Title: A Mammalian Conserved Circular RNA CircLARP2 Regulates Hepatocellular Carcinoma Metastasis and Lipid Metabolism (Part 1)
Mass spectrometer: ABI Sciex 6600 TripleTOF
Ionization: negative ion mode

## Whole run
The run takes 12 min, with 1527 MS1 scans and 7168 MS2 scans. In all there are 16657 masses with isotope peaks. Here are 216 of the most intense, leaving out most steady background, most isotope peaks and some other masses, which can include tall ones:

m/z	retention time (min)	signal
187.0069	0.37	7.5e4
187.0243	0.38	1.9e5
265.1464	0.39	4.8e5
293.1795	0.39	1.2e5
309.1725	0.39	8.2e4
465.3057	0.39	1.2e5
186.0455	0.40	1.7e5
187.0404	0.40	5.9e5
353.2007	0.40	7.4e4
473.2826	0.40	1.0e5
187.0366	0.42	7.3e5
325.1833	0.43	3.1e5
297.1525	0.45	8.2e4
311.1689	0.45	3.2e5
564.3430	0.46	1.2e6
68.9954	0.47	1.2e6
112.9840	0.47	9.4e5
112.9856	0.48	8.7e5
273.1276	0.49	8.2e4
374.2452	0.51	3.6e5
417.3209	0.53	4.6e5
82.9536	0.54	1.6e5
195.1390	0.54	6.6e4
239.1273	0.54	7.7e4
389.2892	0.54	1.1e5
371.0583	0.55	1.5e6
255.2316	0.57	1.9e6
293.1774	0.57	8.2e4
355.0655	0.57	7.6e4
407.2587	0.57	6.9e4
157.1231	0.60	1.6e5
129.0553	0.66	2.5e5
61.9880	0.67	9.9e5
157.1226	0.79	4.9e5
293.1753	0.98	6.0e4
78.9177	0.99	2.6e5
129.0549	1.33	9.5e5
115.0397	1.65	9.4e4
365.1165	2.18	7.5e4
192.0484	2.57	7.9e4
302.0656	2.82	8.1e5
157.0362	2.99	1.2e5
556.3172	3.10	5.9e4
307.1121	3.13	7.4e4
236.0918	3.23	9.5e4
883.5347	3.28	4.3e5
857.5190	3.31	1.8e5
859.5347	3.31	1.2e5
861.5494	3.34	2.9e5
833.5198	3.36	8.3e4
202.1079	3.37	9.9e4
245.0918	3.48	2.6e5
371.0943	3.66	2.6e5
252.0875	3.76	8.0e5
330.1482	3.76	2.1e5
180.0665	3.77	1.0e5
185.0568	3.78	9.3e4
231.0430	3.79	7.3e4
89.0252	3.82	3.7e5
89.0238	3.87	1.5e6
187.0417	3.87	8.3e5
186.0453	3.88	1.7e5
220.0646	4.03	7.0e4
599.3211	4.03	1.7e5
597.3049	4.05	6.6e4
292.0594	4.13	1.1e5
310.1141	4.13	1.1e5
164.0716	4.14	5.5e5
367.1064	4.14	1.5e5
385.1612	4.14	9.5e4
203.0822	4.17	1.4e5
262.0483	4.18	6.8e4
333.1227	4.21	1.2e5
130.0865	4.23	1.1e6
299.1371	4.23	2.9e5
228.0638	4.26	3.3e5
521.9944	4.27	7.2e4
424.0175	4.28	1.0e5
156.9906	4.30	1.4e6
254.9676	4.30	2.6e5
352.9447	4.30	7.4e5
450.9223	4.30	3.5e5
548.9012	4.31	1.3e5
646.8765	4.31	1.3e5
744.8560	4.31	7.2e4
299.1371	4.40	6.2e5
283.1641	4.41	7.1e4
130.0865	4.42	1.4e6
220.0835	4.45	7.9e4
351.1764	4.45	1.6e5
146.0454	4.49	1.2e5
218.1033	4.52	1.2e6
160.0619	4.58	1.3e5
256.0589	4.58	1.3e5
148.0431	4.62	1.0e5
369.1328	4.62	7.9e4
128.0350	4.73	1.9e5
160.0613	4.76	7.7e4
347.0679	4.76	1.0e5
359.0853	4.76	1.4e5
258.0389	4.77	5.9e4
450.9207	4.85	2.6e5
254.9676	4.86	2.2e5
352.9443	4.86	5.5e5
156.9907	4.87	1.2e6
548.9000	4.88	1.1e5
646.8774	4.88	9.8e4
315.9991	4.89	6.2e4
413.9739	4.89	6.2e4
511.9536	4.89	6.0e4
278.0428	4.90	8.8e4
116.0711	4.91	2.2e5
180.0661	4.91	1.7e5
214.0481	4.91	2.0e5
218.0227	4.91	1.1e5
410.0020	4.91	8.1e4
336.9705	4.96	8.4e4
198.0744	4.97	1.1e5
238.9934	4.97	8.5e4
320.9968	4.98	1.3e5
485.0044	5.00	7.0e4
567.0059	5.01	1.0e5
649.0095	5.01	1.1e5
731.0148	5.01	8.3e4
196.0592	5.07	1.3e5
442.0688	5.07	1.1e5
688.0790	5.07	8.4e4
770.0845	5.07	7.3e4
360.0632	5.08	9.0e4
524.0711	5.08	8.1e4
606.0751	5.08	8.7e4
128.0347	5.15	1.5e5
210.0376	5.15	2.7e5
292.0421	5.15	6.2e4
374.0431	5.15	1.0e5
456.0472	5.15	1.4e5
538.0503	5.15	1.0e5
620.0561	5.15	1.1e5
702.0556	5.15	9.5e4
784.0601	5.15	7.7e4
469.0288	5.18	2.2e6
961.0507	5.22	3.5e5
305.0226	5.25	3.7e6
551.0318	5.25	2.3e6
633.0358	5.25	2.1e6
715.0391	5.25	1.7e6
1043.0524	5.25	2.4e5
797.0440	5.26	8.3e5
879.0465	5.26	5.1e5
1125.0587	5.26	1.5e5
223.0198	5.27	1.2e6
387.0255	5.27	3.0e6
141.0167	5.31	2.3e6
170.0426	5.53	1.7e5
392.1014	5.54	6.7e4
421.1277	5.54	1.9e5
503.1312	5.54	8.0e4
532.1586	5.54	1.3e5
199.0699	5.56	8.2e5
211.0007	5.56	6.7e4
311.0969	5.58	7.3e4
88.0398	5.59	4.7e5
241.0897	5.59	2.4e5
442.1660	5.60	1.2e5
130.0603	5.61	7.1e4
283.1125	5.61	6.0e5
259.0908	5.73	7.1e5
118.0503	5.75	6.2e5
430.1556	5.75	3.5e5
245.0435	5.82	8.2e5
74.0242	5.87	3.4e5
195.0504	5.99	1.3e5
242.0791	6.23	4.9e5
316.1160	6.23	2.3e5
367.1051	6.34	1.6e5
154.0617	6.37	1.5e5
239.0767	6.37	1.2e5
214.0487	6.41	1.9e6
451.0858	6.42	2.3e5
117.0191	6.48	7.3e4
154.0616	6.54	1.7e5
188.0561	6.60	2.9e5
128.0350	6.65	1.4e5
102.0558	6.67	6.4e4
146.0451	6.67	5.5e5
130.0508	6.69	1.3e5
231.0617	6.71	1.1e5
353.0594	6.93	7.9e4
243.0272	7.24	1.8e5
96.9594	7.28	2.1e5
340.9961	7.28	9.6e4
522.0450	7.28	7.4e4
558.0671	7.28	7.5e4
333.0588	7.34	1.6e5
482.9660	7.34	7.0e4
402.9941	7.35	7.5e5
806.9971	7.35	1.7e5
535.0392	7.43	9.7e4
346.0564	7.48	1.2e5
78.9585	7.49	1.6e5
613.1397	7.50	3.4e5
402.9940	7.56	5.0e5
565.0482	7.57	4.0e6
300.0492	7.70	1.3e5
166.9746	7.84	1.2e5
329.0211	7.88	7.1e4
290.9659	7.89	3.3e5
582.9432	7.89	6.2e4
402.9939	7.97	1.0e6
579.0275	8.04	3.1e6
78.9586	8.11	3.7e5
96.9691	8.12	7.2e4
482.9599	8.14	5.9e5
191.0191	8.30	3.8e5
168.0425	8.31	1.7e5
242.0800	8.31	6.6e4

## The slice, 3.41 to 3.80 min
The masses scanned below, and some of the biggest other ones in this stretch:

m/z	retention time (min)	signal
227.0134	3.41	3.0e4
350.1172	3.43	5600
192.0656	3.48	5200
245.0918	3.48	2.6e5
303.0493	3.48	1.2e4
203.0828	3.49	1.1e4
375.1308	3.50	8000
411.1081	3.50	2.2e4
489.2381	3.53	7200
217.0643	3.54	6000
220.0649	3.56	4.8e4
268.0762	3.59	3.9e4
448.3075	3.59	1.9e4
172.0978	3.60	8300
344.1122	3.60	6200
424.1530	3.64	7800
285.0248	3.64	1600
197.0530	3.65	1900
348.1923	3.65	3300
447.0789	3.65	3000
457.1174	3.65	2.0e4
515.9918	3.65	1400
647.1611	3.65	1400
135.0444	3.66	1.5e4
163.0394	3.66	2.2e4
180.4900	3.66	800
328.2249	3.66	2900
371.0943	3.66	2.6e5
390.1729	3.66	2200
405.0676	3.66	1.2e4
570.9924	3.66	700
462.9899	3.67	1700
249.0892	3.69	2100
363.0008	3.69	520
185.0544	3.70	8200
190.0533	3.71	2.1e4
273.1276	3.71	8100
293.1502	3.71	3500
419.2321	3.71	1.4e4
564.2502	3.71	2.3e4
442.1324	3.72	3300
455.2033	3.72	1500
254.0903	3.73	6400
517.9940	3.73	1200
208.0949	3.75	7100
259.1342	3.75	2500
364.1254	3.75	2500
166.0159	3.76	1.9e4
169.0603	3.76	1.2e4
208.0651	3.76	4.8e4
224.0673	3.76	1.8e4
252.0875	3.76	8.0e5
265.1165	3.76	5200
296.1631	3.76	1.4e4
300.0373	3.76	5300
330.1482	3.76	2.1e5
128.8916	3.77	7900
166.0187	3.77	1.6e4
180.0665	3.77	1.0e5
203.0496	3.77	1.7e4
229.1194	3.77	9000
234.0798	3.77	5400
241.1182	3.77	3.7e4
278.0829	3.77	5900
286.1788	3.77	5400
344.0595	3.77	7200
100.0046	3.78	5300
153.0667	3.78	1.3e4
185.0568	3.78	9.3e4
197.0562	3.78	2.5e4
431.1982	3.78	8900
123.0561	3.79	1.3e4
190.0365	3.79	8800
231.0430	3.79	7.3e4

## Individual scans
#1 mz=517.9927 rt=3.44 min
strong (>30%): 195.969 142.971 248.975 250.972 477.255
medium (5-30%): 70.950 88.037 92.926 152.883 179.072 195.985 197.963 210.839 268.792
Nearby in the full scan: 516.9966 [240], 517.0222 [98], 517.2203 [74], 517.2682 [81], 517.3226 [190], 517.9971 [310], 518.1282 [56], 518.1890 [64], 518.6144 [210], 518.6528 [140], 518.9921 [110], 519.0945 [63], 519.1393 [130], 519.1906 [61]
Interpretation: Likely inorganic or metal-containing ion. The spectrum may be mixed.

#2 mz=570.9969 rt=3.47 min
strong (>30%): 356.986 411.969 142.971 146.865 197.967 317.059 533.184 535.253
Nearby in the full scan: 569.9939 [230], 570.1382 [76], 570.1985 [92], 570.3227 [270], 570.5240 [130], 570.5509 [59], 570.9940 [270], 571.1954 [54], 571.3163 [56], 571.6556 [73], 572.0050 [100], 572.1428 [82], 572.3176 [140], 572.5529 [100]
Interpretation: Likely inorganic or metal-containing ion. The spectrum may be mixed.

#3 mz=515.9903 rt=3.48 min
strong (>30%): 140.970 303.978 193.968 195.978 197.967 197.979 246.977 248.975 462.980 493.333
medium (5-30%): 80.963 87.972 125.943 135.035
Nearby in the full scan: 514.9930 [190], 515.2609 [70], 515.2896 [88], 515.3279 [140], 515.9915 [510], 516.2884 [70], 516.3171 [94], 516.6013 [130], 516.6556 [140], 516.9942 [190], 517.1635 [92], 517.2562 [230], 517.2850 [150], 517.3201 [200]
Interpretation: Likely inorganic or metal-containing ion. The spectrum may be mixed.

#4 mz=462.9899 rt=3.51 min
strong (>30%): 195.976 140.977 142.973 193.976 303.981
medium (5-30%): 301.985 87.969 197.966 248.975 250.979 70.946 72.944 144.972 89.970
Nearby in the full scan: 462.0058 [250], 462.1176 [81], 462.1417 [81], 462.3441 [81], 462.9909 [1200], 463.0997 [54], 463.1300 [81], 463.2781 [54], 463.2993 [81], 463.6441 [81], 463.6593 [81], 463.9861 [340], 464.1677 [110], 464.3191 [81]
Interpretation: Likely inorganic or metal-containing ion.

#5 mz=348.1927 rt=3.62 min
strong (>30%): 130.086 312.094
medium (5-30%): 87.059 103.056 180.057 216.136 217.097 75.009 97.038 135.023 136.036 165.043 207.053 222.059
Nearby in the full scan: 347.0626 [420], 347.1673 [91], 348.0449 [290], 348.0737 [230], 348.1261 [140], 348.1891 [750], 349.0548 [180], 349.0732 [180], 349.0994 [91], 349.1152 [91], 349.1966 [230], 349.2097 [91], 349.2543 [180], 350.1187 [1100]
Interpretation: Tentative composition C18H26N3O4-. This scan alone may not settle the call.
Ranked candidates for C18H27N3O4 [M-H]-: Ala-Phe-Leu, CC(C)CC(NC(=O)C(Cc1ccccc1)NC(=O)C(C)N)C(=O)O: 0.22; Ala-Phe-Ile, CCC(C)C(NC(=O)C(Cc1ccccc1)NC(=O)C(C)N)C(=O)O: 0.05; none of these: 0.73
Assigned peaks: 217.097 C12H13N2O2-; 216.136 C9H18N3O3-; 180.057 C11H6N3-; 130.086 C6H12NO2-; 103.056 C8H7-; 75.009 C2H3O3-

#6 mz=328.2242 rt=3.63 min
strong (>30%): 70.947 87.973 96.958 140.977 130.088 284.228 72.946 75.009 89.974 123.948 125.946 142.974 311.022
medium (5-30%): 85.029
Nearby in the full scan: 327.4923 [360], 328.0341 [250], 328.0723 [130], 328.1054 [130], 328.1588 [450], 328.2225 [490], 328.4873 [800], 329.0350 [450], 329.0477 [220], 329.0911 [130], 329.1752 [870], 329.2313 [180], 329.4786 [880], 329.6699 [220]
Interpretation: The ion is C16H30N3O4-. This scan alone may not settle the call. Much of the strong signal is not assigned to this ion. The spectrum may be mixed.

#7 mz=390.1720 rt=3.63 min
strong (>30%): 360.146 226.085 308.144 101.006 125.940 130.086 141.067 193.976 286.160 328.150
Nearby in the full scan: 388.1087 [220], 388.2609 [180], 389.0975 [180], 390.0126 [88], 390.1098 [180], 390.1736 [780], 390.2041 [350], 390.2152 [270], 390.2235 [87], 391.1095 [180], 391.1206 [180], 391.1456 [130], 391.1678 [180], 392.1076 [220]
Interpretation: Tentative composition C16H28N3O6S-. This ion alone may not settle the call. The spectrum may be mixed.
Assigned peaks: 328.150 C14H22N3O6- (loss of C2H6S); 308.144 C15H22N3O2S-; 286.160 C13H24N3O2S-; 193.976 C4H4NO6S-; 141.067 C6H9N2O2-; 130.086 C6H12NO2-; 101.006 C4H5OS-

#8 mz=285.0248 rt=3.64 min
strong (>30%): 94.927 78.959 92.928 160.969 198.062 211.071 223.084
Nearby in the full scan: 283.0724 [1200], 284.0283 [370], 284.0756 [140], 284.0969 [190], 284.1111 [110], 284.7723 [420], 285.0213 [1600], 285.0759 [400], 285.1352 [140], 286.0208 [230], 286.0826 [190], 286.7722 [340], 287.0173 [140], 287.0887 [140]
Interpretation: Likely inorganic or metal-containing ion.

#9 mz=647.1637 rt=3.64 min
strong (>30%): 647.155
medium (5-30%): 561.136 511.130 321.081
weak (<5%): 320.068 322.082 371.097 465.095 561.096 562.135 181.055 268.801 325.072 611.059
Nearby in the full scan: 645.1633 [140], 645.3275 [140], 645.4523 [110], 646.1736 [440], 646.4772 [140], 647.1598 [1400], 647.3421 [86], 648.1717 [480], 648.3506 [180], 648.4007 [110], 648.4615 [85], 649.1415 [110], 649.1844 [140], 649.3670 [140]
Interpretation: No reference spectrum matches. Candidate ion formulas, none certain: C31H27N4O12- 0.11.

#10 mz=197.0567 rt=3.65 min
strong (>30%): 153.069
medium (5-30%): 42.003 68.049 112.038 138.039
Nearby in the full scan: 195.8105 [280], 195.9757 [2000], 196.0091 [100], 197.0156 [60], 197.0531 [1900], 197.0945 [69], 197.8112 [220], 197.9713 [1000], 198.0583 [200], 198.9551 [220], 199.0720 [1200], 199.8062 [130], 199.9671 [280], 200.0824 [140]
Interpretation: Ion C8H9N2O4-, likely [M-H]- of C8H10N2O4; structure open.

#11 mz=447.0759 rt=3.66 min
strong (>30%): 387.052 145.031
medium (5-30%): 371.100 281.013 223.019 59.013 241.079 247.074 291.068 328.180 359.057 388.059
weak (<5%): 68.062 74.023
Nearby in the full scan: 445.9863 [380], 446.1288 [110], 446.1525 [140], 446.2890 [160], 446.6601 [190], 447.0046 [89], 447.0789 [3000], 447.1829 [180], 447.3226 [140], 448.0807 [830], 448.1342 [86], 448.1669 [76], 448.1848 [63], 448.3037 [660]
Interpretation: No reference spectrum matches. Formula: undetermined. Precursor loses C2H4O2 to 387.052. By mass alone: 59.013 C2H3O2-.

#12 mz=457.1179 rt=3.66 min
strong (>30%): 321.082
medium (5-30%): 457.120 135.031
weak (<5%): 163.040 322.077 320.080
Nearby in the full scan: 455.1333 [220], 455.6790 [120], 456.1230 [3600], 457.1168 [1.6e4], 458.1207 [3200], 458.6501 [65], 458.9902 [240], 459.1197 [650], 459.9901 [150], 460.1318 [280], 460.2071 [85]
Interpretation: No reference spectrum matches. Candidate ion formulas, none certain: C21H21N4O6S- 0.10.

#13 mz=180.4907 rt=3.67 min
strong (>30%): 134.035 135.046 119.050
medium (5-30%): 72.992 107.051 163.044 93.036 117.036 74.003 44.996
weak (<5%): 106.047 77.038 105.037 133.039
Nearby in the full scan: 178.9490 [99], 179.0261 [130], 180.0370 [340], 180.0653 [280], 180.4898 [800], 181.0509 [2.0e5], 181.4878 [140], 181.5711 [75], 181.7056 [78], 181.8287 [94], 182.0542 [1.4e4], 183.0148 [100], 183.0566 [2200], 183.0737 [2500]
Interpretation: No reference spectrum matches. Formula: undetermined. The spectrum may be mixed.

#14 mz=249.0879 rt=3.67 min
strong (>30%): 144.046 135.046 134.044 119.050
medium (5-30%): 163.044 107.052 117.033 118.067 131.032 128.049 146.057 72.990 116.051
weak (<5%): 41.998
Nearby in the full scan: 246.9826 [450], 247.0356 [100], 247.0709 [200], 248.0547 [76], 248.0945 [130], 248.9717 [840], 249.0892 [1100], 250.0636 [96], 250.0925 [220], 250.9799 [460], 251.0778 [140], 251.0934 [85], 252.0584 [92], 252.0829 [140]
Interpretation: The ion is C12H13N2O4-. Likely class: Organooxygen compounds. This scan alone may not settle the call.
Assigned peaks: 144.046 C9H6NO-; 135.046 C8H7O2-; 128.049 C9H6N-; 119.050 C8H7O-; 118.067 C8H8N-; 116.051 C8H6N-; 41.998 CNO-

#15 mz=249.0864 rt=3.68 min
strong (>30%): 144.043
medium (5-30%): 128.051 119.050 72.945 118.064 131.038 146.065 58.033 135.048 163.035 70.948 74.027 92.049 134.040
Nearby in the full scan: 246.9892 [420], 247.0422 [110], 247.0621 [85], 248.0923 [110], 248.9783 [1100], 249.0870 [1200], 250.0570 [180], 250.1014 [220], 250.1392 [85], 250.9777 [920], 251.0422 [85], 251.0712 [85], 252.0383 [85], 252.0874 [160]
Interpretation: [M-H]- of C12H14N2O4, probably 2-acetamido-4-(2-aminophenyl)-4-oxobutanoic acid, CC(=O)NC(CC(=O)c1ccccc1N)C(=O)O. Likely class: Organooxygen compounds. This scan alone may not settle the call.
Ranked candidates for C12H14N2O4 [M-H]-: 2-acetamido-4-(2-aminophenyl)-4-oxobutanoic acid, CC(=O)NC(CC(=O)c1ccccc1N)C(=O)O: 0.76; none of these: 0.24
Assigned peaks: 128.051 C9H6N-; 119.050 C8H7O-; 92.049 C6H6N-

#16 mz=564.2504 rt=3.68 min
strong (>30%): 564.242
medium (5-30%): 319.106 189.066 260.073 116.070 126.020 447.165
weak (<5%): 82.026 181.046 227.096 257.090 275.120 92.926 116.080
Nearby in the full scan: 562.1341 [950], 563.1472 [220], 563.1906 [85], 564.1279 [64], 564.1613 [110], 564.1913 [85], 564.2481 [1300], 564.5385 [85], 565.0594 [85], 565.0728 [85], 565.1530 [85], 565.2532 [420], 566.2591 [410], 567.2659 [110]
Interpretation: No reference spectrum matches. Formula: undetermined. By mass alone: 126.020 C5H4NO3-.

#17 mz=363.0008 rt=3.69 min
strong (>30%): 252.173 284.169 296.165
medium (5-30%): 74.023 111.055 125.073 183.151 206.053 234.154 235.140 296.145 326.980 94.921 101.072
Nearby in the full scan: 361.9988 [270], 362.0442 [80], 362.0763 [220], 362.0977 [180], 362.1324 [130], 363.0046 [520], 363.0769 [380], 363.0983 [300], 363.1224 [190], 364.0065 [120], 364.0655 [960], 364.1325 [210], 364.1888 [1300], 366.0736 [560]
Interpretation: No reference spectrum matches. Formula: undetermined. Precursor loses 2 H2O to 326.980. By mass alone: 101.072 C4H9N2O-, 74.023 C2H4NO2-. Commonly read as 74.023 (glycinate), though other structures fit.

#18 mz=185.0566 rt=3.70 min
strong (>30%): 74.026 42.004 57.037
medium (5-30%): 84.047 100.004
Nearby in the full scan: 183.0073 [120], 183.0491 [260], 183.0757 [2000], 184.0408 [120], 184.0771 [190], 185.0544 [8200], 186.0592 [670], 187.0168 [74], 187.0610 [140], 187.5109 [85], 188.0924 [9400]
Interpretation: Ion C7H9N2O4-, likely [M-H]- of C7H10N2O4; structure open. Likely class: Carboxylic acids and derivatives.
Assigned peaks: 100.004 C3H2NO3- (loss of C4H7NO); 84.047 C4H6NO-; 74.026 C2H4NO2-

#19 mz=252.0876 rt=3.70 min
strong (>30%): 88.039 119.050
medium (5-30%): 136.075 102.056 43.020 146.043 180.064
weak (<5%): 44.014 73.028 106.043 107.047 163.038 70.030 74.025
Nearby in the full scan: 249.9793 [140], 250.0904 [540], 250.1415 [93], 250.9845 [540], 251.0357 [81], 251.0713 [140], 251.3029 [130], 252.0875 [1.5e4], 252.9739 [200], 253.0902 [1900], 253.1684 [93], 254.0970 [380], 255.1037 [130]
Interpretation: [M-H]-, C12H15NO5, CC(O)C(O)=NC(Cc1ccc(O)cc1)C(=O)O, N-Lactoyl-tyrosine (N-Lac-Tyr) [level 2]. Class: Carboxylic acids and derivatives.
Assigned peaks: 119.050 C8H7O-; 102.056 C4H8NO2-; 74.025 C2H4NO2- glycinate

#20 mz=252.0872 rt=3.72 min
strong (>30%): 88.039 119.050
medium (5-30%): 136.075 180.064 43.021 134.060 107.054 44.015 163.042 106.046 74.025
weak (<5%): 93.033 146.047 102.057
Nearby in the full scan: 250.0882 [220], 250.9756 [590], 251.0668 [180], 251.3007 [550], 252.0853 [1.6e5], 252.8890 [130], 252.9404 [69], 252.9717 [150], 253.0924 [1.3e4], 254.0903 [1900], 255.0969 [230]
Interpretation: C12H15NO5, seen as [M-H]-. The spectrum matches N-Lactoyl-tyrosine (N-Lac-Tyr), CC(O)C(O)=NC(Cc1ccc(O)cc1)C(=O)O (MSI level 2). Belongs to Organic acids and derivatives / Carboxylic acids and derivatives.
Assigned peaks: 146.047 C5H8NO4-; 134.060 C8H8NO-; 119.050 C8H7O-; 102.057 C4H8NO2-; 93.033 C6H5O-; 74.025 C2H4NO2- glycinate

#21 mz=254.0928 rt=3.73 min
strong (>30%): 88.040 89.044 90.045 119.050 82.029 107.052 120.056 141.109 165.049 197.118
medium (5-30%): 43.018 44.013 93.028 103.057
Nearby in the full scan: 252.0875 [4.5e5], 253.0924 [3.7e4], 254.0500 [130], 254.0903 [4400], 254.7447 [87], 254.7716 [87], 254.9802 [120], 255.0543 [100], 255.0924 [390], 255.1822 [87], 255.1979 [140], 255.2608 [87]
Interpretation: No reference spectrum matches. Formula: undetermined. By mass alone: 88.040 C3H6NO2-, 43.018 C2H3O-.

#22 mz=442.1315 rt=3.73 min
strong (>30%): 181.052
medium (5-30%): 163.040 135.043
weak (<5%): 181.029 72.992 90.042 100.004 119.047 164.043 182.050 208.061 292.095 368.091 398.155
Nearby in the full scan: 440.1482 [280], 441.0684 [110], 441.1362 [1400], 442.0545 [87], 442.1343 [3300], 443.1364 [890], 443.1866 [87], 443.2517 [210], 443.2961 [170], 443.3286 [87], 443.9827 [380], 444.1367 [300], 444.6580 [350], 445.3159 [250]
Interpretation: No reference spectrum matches. Candidate ion formulas, none certain: C18H24N3O8S- 0.08.

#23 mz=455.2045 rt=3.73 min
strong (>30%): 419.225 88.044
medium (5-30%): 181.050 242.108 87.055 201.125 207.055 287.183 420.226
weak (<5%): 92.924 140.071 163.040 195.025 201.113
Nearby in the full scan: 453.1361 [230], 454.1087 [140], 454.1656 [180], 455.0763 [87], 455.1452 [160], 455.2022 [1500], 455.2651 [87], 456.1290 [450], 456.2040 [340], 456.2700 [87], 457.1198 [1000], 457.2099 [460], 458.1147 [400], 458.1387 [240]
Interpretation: Tentative composition C21H32ClN4O5-. This ion alone may not settle the call. Much of the strong signal is not assigned to this ion.

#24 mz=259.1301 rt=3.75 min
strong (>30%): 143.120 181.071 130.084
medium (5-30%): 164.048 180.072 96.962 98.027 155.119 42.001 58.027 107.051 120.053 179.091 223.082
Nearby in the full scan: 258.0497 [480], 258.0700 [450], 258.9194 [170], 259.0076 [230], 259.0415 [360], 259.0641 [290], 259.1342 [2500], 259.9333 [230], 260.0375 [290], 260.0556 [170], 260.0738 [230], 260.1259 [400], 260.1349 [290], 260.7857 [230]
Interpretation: The ion is C11H19N2O5-. This scan alone may not settle the call.

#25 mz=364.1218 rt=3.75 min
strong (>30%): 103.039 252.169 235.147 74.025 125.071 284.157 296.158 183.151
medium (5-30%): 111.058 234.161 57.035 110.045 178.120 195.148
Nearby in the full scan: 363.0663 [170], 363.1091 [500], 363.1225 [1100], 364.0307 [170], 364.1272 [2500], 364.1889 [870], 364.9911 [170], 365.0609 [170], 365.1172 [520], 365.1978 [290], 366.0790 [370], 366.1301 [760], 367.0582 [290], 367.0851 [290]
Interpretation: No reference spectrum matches. Formula: undetermined. By mass alone: 103.039 C4H7O3-, 74.025 C2H4NO2-, 57.035 C3H5O-. Commonly read as 74.025 (glycinate), though other structures fit.

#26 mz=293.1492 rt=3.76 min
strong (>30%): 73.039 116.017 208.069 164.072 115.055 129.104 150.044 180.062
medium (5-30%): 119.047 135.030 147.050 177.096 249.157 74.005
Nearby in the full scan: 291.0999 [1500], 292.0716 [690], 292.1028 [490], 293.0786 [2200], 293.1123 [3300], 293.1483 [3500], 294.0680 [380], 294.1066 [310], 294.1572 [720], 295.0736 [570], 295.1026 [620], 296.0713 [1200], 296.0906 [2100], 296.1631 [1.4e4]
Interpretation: The ion is C15H21N2O4-. This scan alone may not settle the call. Much of the strong signal is not assigned to this ion. The spectrum may be mixed.

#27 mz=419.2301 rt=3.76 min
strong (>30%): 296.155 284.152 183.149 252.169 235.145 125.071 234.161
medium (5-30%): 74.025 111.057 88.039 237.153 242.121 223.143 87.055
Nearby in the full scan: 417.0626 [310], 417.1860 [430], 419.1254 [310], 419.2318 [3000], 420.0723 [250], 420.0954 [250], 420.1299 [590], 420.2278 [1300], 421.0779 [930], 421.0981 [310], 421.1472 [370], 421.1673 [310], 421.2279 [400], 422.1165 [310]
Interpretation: Ion C21H31N4O5-, likely [M-H]- of C21H32N4O5; structure open. Likely class: Polypeptides. This scan alone may not settle the call.
Ranked candidates for C21H32N4O5 [M-H]-: CC(C)CC(NC(=O)C(Cc1ccccc1)NC(=O)C(C)N)C(=O)NC(C)C(=O)O (in silico): 0.10; CCC(C)C(NC(=O)C(Cc1ccccc1)NC(=O)C(C)N)C(=O)NC(C)C(=O)O (in silico): 0.04; none of these: 0.86
Assigned peaks: 235.145 C13H19N2O2-; 234.161 C13H20N3O-; 183.149 C10H19N2O-; 125.071 C6H9N2O-; 111.057 C5H7N2O-; 87.055 C3H7N2O-; 74.025 C2H4NO2-

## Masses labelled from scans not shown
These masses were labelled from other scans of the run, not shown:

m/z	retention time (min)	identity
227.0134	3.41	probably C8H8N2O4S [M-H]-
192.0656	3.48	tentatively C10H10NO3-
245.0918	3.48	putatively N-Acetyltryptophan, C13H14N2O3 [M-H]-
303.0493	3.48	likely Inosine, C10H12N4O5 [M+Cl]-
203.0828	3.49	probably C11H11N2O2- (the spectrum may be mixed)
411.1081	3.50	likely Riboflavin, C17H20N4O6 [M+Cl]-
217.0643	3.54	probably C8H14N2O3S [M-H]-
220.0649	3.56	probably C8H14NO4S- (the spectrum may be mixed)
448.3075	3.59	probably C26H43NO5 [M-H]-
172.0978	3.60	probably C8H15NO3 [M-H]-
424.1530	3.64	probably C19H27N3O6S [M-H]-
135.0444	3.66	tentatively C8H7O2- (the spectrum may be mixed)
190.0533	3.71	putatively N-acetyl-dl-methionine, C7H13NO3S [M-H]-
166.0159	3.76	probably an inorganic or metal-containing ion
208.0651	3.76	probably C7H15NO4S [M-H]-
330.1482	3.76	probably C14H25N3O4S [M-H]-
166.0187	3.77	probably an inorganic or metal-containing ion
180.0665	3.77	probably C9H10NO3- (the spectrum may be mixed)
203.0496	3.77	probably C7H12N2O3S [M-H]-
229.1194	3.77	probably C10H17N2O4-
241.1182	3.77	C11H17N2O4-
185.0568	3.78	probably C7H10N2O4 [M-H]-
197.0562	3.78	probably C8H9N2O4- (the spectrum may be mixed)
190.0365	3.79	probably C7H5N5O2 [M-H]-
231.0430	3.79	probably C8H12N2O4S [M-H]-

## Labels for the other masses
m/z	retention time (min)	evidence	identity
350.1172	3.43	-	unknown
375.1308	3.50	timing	probably [M-H]- of the molecule that gives 411.1081 (likely Riboflavin)
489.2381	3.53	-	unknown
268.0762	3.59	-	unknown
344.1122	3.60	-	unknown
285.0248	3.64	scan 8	probably an inorganic or metal-containing ion
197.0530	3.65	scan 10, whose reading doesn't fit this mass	unknown
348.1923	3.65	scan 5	tentatively C18H26N3O4-
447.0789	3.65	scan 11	unknown
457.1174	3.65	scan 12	unknown
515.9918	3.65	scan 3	probably an inorganic or metal-containing ion
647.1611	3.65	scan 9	unknown
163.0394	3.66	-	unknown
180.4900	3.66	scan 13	unknown
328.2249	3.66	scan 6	probably C16H30N3O4- (the spectrum may be mixed)
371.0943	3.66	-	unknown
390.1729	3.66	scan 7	tentatively C16H28N3O6S- (the spectrum may be mixed)
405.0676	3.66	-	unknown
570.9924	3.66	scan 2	probably an inorganic or metal-containing ion
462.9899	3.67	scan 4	probably an inorganic or metal-containing ion
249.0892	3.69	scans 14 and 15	likely 2-acetamido-4-(2-aminophenyl)-4-oxobutanoic acid, C12H14N2O4 [M-H]-
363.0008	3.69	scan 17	unknown
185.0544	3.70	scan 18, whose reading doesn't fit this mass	unknown
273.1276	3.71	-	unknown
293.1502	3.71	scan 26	probably C15H21N2O4- (the spectrum may be mixed)
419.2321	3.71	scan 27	probably C21H32N4O5 [M-H]-
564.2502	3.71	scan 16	unknown
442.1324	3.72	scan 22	unknown
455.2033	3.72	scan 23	tentatively C21H32ClN4O5- (the spectrum may be mixed)
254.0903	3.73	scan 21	unknown
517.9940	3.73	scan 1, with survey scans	probably an isotope peak of 515.9918
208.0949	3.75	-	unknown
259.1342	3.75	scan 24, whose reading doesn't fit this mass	unknown
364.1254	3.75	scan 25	unknown
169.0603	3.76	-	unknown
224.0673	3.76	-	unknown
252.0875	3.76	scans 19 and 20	putatively N-Lactoyl-tyrosine (N-Lac-Tyr), C12H15NO5 [M-H]-
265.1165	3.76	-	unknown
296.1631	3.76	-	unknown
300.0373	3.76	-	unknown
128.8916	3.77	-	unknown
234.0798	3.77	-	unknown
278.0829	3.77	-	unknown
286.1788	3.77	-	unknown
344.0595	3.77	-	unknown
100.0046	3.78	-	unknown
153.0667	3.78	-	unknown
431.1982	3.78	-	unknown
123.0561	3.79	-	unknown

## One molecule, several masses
- At 3.50 min, 2 masses probably come from one molecule, likely Riboflavin (C17H20N4O6): 411.1081 [M+Cl]- and 375.1308 [M-H]-.